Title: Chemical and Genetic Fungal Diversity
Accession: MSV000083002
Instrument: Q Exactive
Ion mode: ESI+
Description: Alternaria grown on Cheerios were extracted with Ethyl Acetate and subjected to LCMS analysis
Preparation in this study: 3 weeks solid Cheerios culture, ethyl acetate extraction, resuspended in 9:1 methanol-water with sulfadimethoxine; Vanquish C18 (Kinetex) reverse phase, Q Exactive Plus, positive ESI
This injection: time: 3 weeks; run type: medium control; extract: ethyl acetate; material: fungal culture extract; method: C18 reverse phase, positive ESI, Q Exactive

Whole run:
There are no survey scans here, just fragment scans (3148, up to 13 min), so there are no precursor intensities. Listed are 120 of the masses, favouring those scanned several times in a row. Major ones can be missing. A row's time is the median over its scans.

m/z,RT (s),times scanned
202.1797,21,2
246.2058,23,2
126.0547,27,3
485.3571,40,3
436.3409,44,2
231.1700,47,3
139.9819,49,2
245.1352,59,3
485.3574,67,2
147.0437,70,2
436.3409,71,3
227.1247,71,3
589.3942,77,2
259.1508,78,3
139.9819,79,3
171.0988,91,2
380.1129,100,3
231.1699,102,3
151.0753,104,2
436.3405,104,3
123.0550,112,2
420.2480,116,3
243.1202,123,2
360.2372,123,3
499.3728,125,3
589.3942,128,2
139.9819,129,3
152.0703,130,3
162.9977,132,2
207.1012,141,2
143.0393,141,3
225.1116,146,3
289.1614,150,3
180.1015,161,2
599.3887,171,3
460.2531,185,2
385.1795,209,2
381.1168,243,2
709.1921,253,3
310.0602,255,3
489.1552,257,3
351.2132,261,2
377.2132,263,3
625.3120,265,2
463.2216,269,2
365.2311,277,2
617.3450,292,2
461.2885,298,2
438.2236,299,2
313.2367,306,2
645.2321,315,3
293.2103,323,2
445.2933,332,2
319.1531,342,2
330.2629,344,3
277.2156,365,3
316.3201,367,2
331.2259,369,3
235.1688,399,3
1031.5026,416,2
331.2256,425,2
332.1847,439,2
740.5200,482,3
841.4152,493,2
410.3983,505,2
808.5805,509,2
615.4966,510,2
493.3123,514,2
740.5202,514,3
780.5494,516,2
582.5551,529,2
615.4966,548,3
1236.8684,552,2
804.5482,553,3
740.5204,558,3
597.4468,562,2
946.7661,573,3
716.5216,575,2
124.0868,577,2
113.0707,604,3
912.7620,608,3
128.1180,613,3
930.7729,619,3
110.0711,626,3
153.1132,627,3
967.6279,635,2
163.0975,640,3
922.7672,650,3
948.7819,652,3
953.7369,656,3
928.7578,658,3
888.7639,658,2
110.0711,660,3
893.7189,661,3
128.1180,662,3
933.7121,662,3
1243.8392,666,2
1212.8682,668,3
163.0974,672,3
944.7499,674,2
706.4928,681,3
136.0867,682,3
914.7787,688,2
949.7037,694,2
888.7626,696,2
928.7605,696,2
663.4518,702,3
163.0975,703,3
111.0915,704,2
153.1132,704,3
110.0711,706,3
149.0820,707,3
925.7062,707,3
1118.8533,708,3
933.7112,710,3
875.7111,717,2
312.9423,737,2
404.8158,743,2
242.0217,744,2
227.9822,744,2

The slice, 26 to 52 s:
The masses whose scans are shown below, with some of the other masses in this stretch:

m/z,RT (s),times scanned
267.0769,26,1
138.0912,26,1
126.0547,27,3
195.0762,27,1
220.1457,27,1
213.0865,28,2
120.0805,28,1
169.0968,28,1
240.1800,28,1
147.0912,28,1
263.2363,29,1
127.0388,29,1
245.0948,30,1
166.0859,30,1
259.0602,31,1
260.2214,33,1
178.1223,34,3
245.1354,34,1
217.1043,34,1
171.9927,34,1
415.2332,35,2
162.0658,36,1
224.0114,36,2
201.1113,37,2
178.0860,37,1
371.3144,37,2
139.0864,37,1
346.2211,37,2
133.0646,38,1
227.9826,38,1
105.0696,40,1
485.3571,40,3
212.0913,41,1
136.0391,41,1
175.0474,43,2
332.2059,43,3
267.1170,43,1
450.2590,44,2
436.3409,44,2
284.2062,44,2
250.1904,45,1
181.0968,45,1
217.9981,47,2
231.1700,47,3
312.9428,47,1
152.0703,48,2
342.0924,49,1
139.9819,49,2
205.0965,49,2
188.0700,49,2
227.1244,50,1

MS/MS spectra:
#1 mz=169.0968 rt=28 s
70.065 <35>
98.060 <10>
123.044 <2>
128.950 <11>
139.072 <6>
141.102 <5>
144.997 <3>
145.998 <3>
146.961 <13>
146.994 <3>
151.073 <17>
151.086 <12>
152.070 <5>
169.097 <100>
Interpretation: [M+H]+ of C8H12N2O2; best candidate, uncertain: Cyclo(-Ala-Pro), CC1N=C(O)C2CCCN2C1=O.
Possible structures for C8H12N2O2 [M+H]+ (probability):
  Cyclo(-Ala-Pro), CC1N=C(O)C2CCCN2C1=O: 0.63
  not listed: 0.37
Fragment ions:
  70.065 C4H8N+ loss of C4H5NO2
  98.060 C5H8NO+ loss of C3H5NO
  123.044 C7H7O2+ loss of CH6N2
  141.102 C7H13N2O+ loss of CO
  151.086 C8H11N2O+ loss of H2O
  152.070 C8H10NO2+ loss of NH3
  169.097 precursor

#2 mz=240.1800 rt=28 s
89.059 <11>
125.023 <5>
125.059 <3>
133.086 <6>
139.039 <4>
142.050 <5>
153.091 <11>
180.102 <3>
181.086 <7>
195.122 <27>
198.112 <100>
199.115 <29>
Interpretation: Tentative composition C10H26NO5+. A better scan would help confirm this. Some main peaks are unassigned, so the spectrum may be mixed.

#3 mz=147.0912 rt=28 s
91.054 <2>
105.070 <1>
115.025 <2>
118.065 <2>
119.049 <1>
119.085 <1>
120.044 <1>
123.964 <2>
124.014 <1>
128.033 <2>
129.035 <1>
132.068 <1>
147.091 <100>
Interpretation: Ion formula C9H11N2+; adduct and structure open.

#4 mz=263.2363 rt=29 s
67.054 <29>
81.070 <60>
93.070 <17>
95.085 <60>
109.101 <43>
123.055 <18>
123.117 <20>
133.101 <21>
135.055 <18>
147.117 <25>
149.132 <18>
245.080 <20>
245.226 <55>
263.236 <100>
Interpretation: Ion formula C18H31O+; adduct and structure open. Likely class: Fatty Acyls.
Fragment ions:
  67.054 C5H7+ loss of C13H24O
  81.070 C6H9+ loss of C12H22O
  93.070 C7H9+ loss of C11H22O
  95.085 C7H11+ loss of C11H20O
  109.101 C8H13+ loss of C10H18O
  123.117 C9H15+ loss of C9H16O
  133.101 C10H13+ loss of C8H18O
  147.117 C11H15+ loss of C7H16O
  149.132 C11H17+ loss of C7H14O
  245.226 C18H29+ loss of H2O
  263.236 precursor

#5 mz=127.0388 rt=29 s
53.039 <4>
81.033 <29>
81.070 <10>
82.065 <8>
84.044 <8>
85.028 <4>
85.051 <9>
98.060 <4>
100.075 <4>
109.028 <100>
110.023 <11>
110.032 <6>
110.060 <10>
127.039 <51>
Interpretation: Ion formula C6H7O3+; adduct and structure open. Likely class: Phenols.
Fragment ions:
  53.039 C4H5+ loss of C2H2O3
  81.033 C5H5O+ loss of CH2O2
  109.028 C6H5O2+ loss of H2O
  127.039 precursor

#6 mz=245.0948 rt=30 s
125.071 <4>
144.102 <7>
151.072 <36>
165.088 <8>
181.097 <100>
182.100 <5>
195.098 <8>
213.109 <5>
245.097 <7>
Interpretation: Ion C10H17N2O3S+, likely [M+H]+ of C10H16N2O3S; structure open. Likely class: Carboxylic acids and derivatives.
Possible structures for C10H16N2O3S [M+H]+ (probability):
  Cyclo(L-Pro-OMet), C[S+]([O-])CCC1NC(=O)C2CCCN2C1=O: 0.34
  not listed: 0.66
Fragment ions:
  144.102 C7H14NO2+ loss of C3H3NOS
  181.097 C9H13N2O2+ loss of CH4OS
  245.097 precursor

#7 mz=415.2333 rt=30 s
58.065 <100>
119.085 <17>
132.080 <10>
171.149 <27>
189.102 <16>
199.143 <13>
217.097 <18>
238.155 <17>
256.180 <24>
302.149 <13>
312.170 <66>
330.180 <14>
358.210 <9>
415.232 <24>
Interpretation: [M+H]+ of Tentoxin (C22H30N4O4); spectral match. CC(C)CC1NC(=O)C(C)N(C)C(=O)CNC(=O)C(=Cc2ccccc2)N(C)C1=O Isomers are not excluded. Compound class: Carboxylic acids and derivatives.
Fragment ions:
  58.065 C3H8N+
  132.080 C9H10N+
  171.149 C9H19N2O+
  189.102 C11H13N2O+
  199.143 C10H19N2O2+
  217.097 C12H13N2O2+ loss of C10H18N2O2
  238.155 C12H20N3O2+ loss of C10H11NO2
  256.180 C16H22N3+ loss of C6H9NO4
  302.149 C16H20N3O3+ loss of C6H11NO
  312.170 C18H22N3O2+ loss of C4H9NO2
  330.180 C18H24N3O3+ loss of C4H7NO
  415.232 precursor

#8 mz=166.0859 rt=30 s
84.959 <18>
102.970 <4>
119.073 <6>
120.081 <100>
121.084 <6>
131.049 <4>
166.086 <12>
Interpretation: Likely Phenylalanine, NC(Cc1ccccc1)C(=O)O (C9H11NO2, [M+H]+). Likely class: Carboxylic acids and derivatives.
Possible structures for C9H11NO2 [M+H]+ (probability):
  Phenylalanine, NC(Cc1ccccc1)C(=O)O: 0.88
  not listed: 0.12
Fragment ions:
  120.081 C8H10N+ phenylalanine immonium
  166.086 precursor

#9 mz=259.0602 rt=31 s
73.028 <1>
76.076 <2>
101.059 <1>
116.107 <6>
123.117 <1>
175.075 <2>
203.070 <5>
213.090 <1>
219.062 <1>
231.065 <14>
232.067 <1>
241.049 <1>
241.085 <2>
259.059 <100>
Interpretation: Ion formula C14H11O5+; adduct and structure open.
Fragment ions:
  73.028 C3H5O2+ loss of C11H6O3
  175.075 C11H11O2+ loss of C3O3
  203.070 C12H11O3+ loss of C2O2
  231.065 C13H11O4+ loss of CO
  241.049 C14H9O4+ loss of H2O
  259.059 precursor

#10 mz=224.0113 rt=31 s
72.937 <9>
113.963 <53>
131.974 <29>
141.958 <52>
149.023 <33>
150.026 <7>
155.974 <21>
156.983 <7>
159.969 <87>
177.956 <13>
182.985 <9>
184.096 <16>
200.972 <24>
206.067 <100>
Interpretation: Reads as iron adduct ion (FeC7H10N3O2+).

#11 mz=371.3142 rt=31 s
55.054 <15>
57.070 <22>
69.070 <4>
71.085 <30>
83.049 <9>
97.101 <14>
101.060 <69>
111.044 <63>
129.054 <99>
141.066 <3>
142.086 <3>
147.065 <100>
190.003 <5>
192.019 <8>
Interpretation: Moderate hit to Di(2-ethylhexyl) adipate, CCCCC(CC)COC(=O)CCCCC(=O)OCC(CC)CCCC; C22H42O4 as [M+H]+. The formula is firmer than the structure. Compound class: Fatty Acyls.
Fragment ions:
  55.054 C4H7+
  57.070 C4H9+
  71.085 C5H11+
  83.049 C5H7O+
  101.060 C5H9O2+
  111.044 C6H7O2+
  129.054 C6H9O3+
  147.065 C6H11O4+

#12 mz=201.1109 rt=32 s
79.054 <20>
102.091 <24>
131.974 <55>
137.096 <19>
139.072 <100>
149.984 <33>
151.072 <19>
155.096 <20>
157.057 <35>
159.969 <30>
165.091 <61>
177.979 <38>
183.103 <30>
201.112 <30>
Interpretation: Ion C10H17O4+, likely [M+H]+ of C10H16O4; structure open.

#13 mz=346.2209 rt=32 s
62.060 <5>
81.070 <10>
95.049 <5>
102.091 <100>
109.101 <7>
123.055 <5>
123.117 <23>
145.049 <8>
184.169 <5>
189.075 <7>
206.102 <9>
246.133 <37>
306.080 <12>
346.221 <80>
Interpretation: Ion C17H32NO6+, likely [M+H]+ of C17H31NO6; structure open.
Possible structures for C17H31NO6 [M+H]+ (probability):
  CC1(C)CC(O)CC(C)(C)N1CCOC(=O)CCC(=O)OCCO (in silico): 0.16
  COC(=O)CC(OCCN1C(C)(C)CC(O)CC1(C)C)C(=O)OC: 0.03
  not listed: 0.81
Fragment ions:
  62.060 C2H8NO+
  81.070 C6H9+
  95.049 C6H7O+
  102.091 C5H12NO+
  109.101 C8H13+
  123.117 C9H15+
  145.049 C6H9O4+
  184.169 C11H22NO+ loss of C6H10O5
  189.075 C8H13O5+ loss of C9H19NO
  206.102 C8H16NO5+ loss of C9H16O
  246.133 C11H20NO5+ loss of C6H12O
  346.221 precursor

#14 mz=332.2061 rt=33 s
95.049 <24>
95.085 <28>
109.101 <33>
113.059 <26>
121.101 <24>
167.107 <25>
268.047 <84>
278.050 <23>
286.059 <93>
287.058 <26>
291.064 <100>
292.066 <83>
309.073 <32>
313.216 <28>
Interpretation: Tentative composition C16H30NO6+. A better scan would help confirm this. Some main peaks are unassigned, so the spectrum may be mixed.

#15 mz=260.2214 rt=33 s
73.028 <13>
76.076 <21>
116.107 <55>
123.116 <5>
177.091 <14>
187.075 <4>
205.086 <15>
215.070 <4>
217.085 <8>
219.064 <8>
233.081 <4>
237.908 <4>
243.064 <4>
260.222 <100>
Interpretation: Fragments with one fitting formula: 116.107 C6H14NO+, 76.076 C3H10NO+, 73.028 C3H5O2+. Tentative formulas, best first: C14H30NO3+, score 0.19.

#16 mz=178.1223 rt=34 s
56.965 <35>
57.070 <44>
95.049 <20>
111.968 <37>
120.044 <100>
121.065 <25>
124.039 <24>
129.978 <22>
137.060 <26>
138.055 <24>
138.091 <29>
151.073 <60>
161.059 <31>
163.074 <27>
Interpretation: Tentative composition C11H16NO+. A better scan would help confirm this. Some main peaks are unassigned, so the spectrum may be mixed.

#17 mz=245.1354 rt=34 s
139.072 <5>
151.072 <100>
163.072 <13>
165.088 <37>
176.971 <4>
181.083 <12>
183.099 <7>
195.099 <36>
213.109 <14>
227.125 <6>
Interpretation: Tentative composition C8H17N6O3+.
Fragment ions:
  163.072 C6H7N6+
  165.088 C6H9N6+
  181.083 C6H9N6O+
  183.099 C6H11N6O+ loss of C2H6O2
  195.099 C7H11N6O+
  213.109 C7H13N6O2+ loss of CH4O
  227.125 C8H15N6O2+ loss of H2O

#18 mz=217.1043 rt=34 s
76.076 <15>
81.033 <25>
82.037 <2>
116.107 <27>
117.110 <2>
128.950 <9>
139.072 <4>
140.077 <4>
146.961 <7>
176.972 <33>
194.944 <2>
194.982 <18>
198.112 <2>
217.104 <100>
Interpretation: Reads as inorganic or metal-containing ion. A better scan would help confirm this.

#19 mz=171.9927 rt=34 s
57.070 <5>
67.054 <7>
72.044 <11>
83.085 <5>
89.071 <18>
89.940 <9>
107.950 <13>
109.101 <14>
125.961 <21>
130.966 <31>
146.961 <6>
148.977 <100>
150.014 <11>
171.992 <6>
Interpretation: Reads as inorganic or metal-containing ion.

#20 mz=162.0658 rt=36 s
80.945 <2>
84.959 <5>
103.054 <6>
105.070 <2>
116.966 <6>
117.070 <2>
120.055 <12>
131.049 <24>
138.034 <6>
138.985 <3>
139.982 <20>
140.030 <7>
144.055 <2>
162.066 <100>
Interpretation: Tentative composition C8H8N3O+. A better scan would help confirm this.

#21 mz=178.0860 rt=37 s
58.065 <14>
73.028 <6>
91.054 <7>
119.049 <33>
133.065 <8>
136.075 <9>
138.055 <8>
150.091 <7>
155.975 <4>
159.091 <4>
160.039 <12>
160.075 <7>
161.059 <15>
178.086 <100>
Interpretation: Ion formula C10H12NO2+; adduct and structure open.
Fragment ions:
  58.065 C3H8N+ loss of C7H4O2
  73.028 C3H5O2+ loss of C7H7N
  91.054 C7H7+ loss of C3H5NO2
  119.049 C8H7O+ loss of C2H5NO
  133.065 C9H9O+ loss of CH3NO
  136.075 C8H10NO+ loss of C2H2O
  138.055 C7H8NO2+ loss of C3H4
  150.091 C9H12NO+ loss of CO
  160.075 C10H10NO+ loss of H2O
  161.059 C10H9O2+ loss of NH3
  178.086 precursor

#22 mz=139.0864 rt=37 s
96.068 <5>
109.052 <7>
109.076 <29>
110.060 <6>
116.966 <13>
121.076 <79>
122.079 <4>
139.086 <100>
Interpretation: Ion C7H11N2O+, likely [M+H]+ of C7H10N2O; structure open.
Possible structures for C7H10N2O [M+H]+ (probability):
  2-(3-methylpyrazin-2-yl)ethanol, Cc1nccnc1CCO: 0.30
  2-(6-methylpyrazin-2-yl)ethanol, Cc1cncc(CCO)n1: 0.21
  2-(5-methylpyrazin-2-yl)ethanol, Cc1cnc(CCO)cn1: 0.05
  3-(2-methyl-1H-imidazol-5-yl)prop-2-en-1-ol, Cc1ncc(C=CCO)[nH]1: 0.03
  not listed: 0.41
Fragment ions:
  109.076 C6H9N2+ loss of CH2O
  110.060 C6H8NO+ loss of CH3N
  121.076 C7H9N2+ loss of H2O
  139.086 precursor

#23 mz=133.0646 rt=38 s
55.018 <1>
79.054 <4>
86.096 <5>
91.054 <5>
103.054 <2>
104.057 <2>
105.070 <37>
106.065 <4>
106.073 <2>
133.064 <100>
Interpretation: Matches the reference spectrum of cinnamaldehyde. Formula C9H8O, ion [M+H]+, structure O=CC=Cc1ccccc1. Belongs to Phenylpropanoids and polyketides / Cinnamaldehydes.
Fragment ions:
  55.018 C3H3O+ loss of C6H6
  79.054 C6H7+ loss of C3H2O
  91.054 C7H7+ loss of C2H2O
  103.054 C8H7+ loss of CH2O
  105.070 C8H9+ loss of CO
  133.064 precursor

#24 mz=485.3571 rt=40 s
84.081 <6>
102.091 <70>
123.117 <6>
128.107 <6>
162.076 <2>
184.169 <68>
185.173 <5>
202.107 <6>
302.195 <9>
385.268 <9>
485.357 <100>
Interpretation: Ion C26H49N2O6+, likely [M+H]+ of C26H48N2O6; structure open. Likely class: Piperidines.
Possible structures for C26H48N2O6 [M+H]+ (probability):
  CC1(C)CC(OC(=O)CCC(=O)OC2CC(C)(C)N(CCO)C(C)(C)C2)CC(C)(C)N1CCO: 0.49
  CCON1C(C)(C)CC(OC(=O)CCC(=O)OC2CC(C)(C)N(OCC)C(C)(C)C2)CC1(C)C: 0.05
  not listed: 0.46
Fragment ions:
  84.081 C5H10N+
  102.091 C5H12NO+
  123.117 C9H15+
  128.107 C7H14NO+
  184.169 C11H22NO+
  202.107 C9H16NO4+
  302.195 C15H28NO5+ loss of C11H21NO
  385.268 C20H37N2O5+ loss of C6H12O
  485.357 precursor

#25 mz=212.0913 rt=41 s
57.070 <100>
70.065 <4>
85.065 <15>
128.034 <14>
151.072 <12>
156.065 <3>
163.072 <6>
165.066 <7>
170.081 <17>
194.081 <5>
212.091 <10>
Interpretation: Ion formula C10H14NO4+; adduct and structure open.
Fragment ions:
  57.070 C4H9+ loss of C6H5NO4
  70.065 C4H8N+ loss of C6H6O4
  85.065 C5H9O+ loss of C5H5NO3
  128.034 C5H6NO3+ loss of C5H8O
  170.081 C8H12NO3+ loss of C2H2O
  194.081 C10H12NO3+ loss of H2O
  212.091 precursor

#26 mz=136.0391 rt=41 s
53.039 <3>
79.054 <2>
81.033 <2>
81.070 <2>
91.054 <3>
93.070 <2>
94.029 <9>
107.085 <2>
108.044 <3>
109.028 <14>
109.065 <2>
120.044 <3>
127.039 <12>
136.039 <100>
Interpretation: Ion formula C7H6NO2+; adduct and structure open.
Fragment ions:
  53.039 C4H5+ loss of C3HNO2
  81.033 C5H5O+ loss of C2HNO
  94.029 C5H4NO+ loss of C2H2O
  108.044 C6H6NO+ loss of CO
  109.028 C6H5O2+ loss of HCN
  136.039 precursor

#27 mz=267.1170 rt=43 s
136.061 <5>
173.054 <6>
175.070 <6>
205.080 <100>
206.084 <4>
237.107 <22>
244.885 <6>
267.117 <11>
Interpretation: Ion C8H16N6NaO3+, likely [M+Na]+ of C8H16N6O3; structure open. A better scan would help confirm this.
Possible structures for C8H16N6O3 [M+Na]+ (probability):
  COCN(COC)c1nc(N)nc(NCO)n1: 0.34
  COCNc1nc(NCO)nc(NCOC)n1: 0.07
  COCNc1nc(N)nc(N(CO)COC)n1: 0.04
  not listed: 0.55
Fragment ions:
  136.061 C5H6N5+
  205.080 C6H10N6NaO+ loss of C2H6O2
  237.107 C7H14N6NaO2+ loss of CH2O
  267.117 precursor

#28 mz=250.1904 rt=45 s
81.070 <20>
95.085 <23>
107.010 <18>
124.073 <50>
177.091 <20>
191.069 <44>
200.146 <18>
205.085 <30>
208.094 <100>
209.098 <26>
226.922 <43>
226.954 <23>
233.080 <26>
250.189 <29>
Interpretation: Tentative composition C14H24N3O+. A better scan would help confirm this. Some main peaks are unassigned, so the spectrum may be mixed.

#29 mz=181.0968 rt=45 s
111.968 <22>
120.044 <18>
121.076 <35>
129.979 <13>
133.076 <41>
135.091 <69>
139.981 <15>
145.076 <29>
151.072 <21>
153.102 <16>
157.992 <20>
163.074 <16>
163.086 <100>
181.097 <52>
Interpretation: Ion formula C9H13N2O2+; adduct and structure open.
Fragment ions:
  120.044 C7H6NO+ loss of C2H7NO
  121.076 C7H9N2+ loss of C2H4O2
  133.076 C8H9N2+ loss of CH4O2
  135.091 C8H11N2+ loss of CH2O2
  145.076 C9H9N2+ loss of 2 H2O
  153.102 C8H13N2O+ loss of CO
  163.086 C9H11N2O+ loss of H2O
  181.097 precursor

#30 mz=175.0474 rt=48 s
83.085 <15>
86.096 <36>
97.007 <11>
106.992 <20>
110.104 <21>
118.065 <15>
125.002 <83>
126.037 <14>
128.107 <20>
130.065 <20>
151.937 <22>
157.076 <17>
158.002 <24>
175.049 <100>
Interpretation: Unassigned.

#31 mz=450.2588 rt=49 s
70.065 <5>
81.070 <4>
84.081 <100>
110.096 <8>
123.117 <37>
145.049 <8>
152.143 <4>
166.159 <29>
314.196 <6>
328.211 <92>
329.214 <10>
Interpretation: Tentative formulas, best first: C23H36N3O6+, score 0.70; C21H41NO7P+, score 0.13. The first would be C23H35N3O6 as [M+H]+. Assuming C23H36N3O6+: fragment formulas: 328.211 C17H30NO5+, 314.196 C16H28NO5+, 166.159 C11H20N+, 152.143 C10H18N+, 145.049 C6H9O4+, 123.117 C9H15+, 110.096 C7H12N+, 84.081 C5H10N+, 81.070 C6H9+, 70.065 C4H8N+.

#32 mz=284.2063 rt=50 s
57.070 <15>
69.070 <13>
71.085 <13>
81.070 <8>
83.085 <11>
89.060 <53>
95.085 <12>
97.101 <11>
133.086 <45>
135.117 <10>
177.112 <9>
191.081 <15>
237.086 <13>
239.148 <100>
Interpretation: Ion C12H30NO6+, likely [M+NH4]+ of C12H26O6; structure open.
Possible structures for C12H26O6 [M+NH4]+ (probability):
  3,6,9,12,15-Pentaoxaheptadecan-1-ol, CCOCCOCCOCCOCCOCCO: 0.11
  not listed: 0.89
Fragment ions:
  57.070 C4H9+
  69.070 C5H9+
  71.085 C5H11+
  81.070 C6H9+
  83.085 C6H11+
  89.060 C4H9O2+
  95.085 C7H11+
  97.101 C7H13+
  133.086 C6H13O3+
  135.117 C10H15+
  239.148 C10H23O6+ loss of C2H7N

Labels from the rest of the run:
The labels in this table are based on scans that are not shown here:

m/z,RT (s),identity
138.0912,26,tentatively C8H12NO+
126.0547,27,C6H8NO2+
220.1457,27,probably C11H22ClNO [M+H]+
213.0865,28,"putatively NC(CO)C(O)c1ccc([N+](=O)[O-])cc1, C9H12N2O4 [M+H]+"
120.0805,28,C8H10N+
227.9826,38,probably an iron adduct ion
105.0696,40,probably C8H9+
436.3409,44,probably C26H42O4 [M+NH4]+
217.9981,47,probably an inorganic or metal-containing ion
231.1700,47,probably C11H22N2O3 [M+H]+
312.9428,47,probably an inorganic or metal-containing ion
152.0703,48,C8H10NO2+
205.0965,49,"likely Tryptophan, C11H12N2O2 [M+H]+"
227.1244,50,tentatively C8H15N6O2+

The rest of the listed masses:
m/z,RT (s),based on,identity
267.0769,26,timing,probably [M+Na]+ of the molecule that gives 245.0948 (C10H16N2O3S)
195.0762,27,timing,probably [M+H-H2O]+ of the molecule that gives 213.0865 (putatively NC(CO)C(O)c1ccc([N+](=O)[O-])cc1)
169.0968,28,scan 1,"tentatively Cyclo(-Ala-Pro), C8H12N2O2 [M+H]+"
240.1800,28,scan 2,tentatively C10H26NO5+ (the spectrum may be mixed)
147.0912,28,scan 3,probably C9H11N2+
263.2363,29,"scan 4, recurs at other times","C18H31O+ (perhaps background, or a peak's tail)"
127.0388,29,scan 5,C6H7O3+
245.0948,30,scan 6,probably C10H16N2O3S [M+H]+
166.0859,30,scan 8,"likely Phenylalanine, C9H11NO2 [M+H]+"
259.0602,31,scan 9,C14H11O5+
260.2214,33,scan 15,unknown
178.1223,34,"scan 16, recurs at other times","tentatively C11H16NO+ (the spectrum may be mixed) (perhaps background, or a peak's tail)"
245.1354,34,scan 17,tentatively C8H17N6O3+
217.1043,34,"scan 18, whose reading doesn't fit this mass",unknown
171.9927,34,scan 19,probably an inorganic or metal-containing ion
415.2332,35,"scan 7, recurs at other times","putatively Tentoxin or an isomer, C22H30N4O4 [M+H]+ (perhaps background, or a peak's tail)"
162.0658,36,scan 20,tentatively C8H8N3O+
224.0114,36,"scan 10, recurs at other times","probably an iron adduct ion (perhaps background, or a peak's tail)"
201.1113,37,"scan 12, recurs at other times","probably C10H16O4 [M+H]+ (perhaps background, or a peak's tail)"
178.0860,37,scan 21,C10H12NO2+
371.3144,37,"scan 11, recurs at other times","tentatively Di(2-ethylhexyl) adipate or an isomer, C22H42O4 [M+H]+, usually a lab contaminant (perhaps background, or a peak's tail)"
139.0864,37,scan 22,probably C7H10N2O [M+H]+
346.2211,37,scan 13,probably C17H31NO6 [M+H]+
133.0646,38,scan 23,"putatively cinnamaldehyde, C9H8O [M+H]+"
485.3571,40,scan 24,probably C26H48N2O6 [M+H]+
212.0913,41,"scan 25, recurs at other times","C10H14NO4+ (perhaps background, or a peak's tail)"
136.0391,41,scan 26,C7H6NO2+
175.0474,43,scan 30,unknown
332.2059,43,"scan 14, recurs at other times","tentatively C16H30NO6+ (the spectrum may be mixed) (perhaps background, or a peak's tail)"
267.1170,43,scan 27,probably C8H16N6O3 [M+Na]+
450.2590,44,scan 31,unknown
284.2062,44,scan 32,probably C12H26O6 [M+NH4]+
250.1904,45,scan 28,tentatively C14H24N3O+ (the spectrum may be mixed)
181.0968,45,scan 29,C9H13N2O2+
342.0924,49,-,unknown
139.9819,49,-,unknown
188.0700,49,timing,probably [M+H-NH3]+ of the molecule that gives 205.0965 (likely Tryptophan)

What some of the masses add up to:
- At 28 s, 2 masses probably come from one molecule, putatively NC(CO)C(O)c1ccc([N+](=O)[O-])cc1 (C9H12N2O4): 213.0865 [M+H]+ and 195.0762 [M+H-H2O]+.
- At 30 s, 2 masses probably come from one molecule, C10H16N2O3S: 245.0948 [M+H]+ and 267.0769 [M+Na]+.
- At 49 s, 2 masses probably come from one molecule, likely Tryptophan (C11H12N2O2): 205.0965 [M+H]+ and 188.0700 [M+H-NH3]+.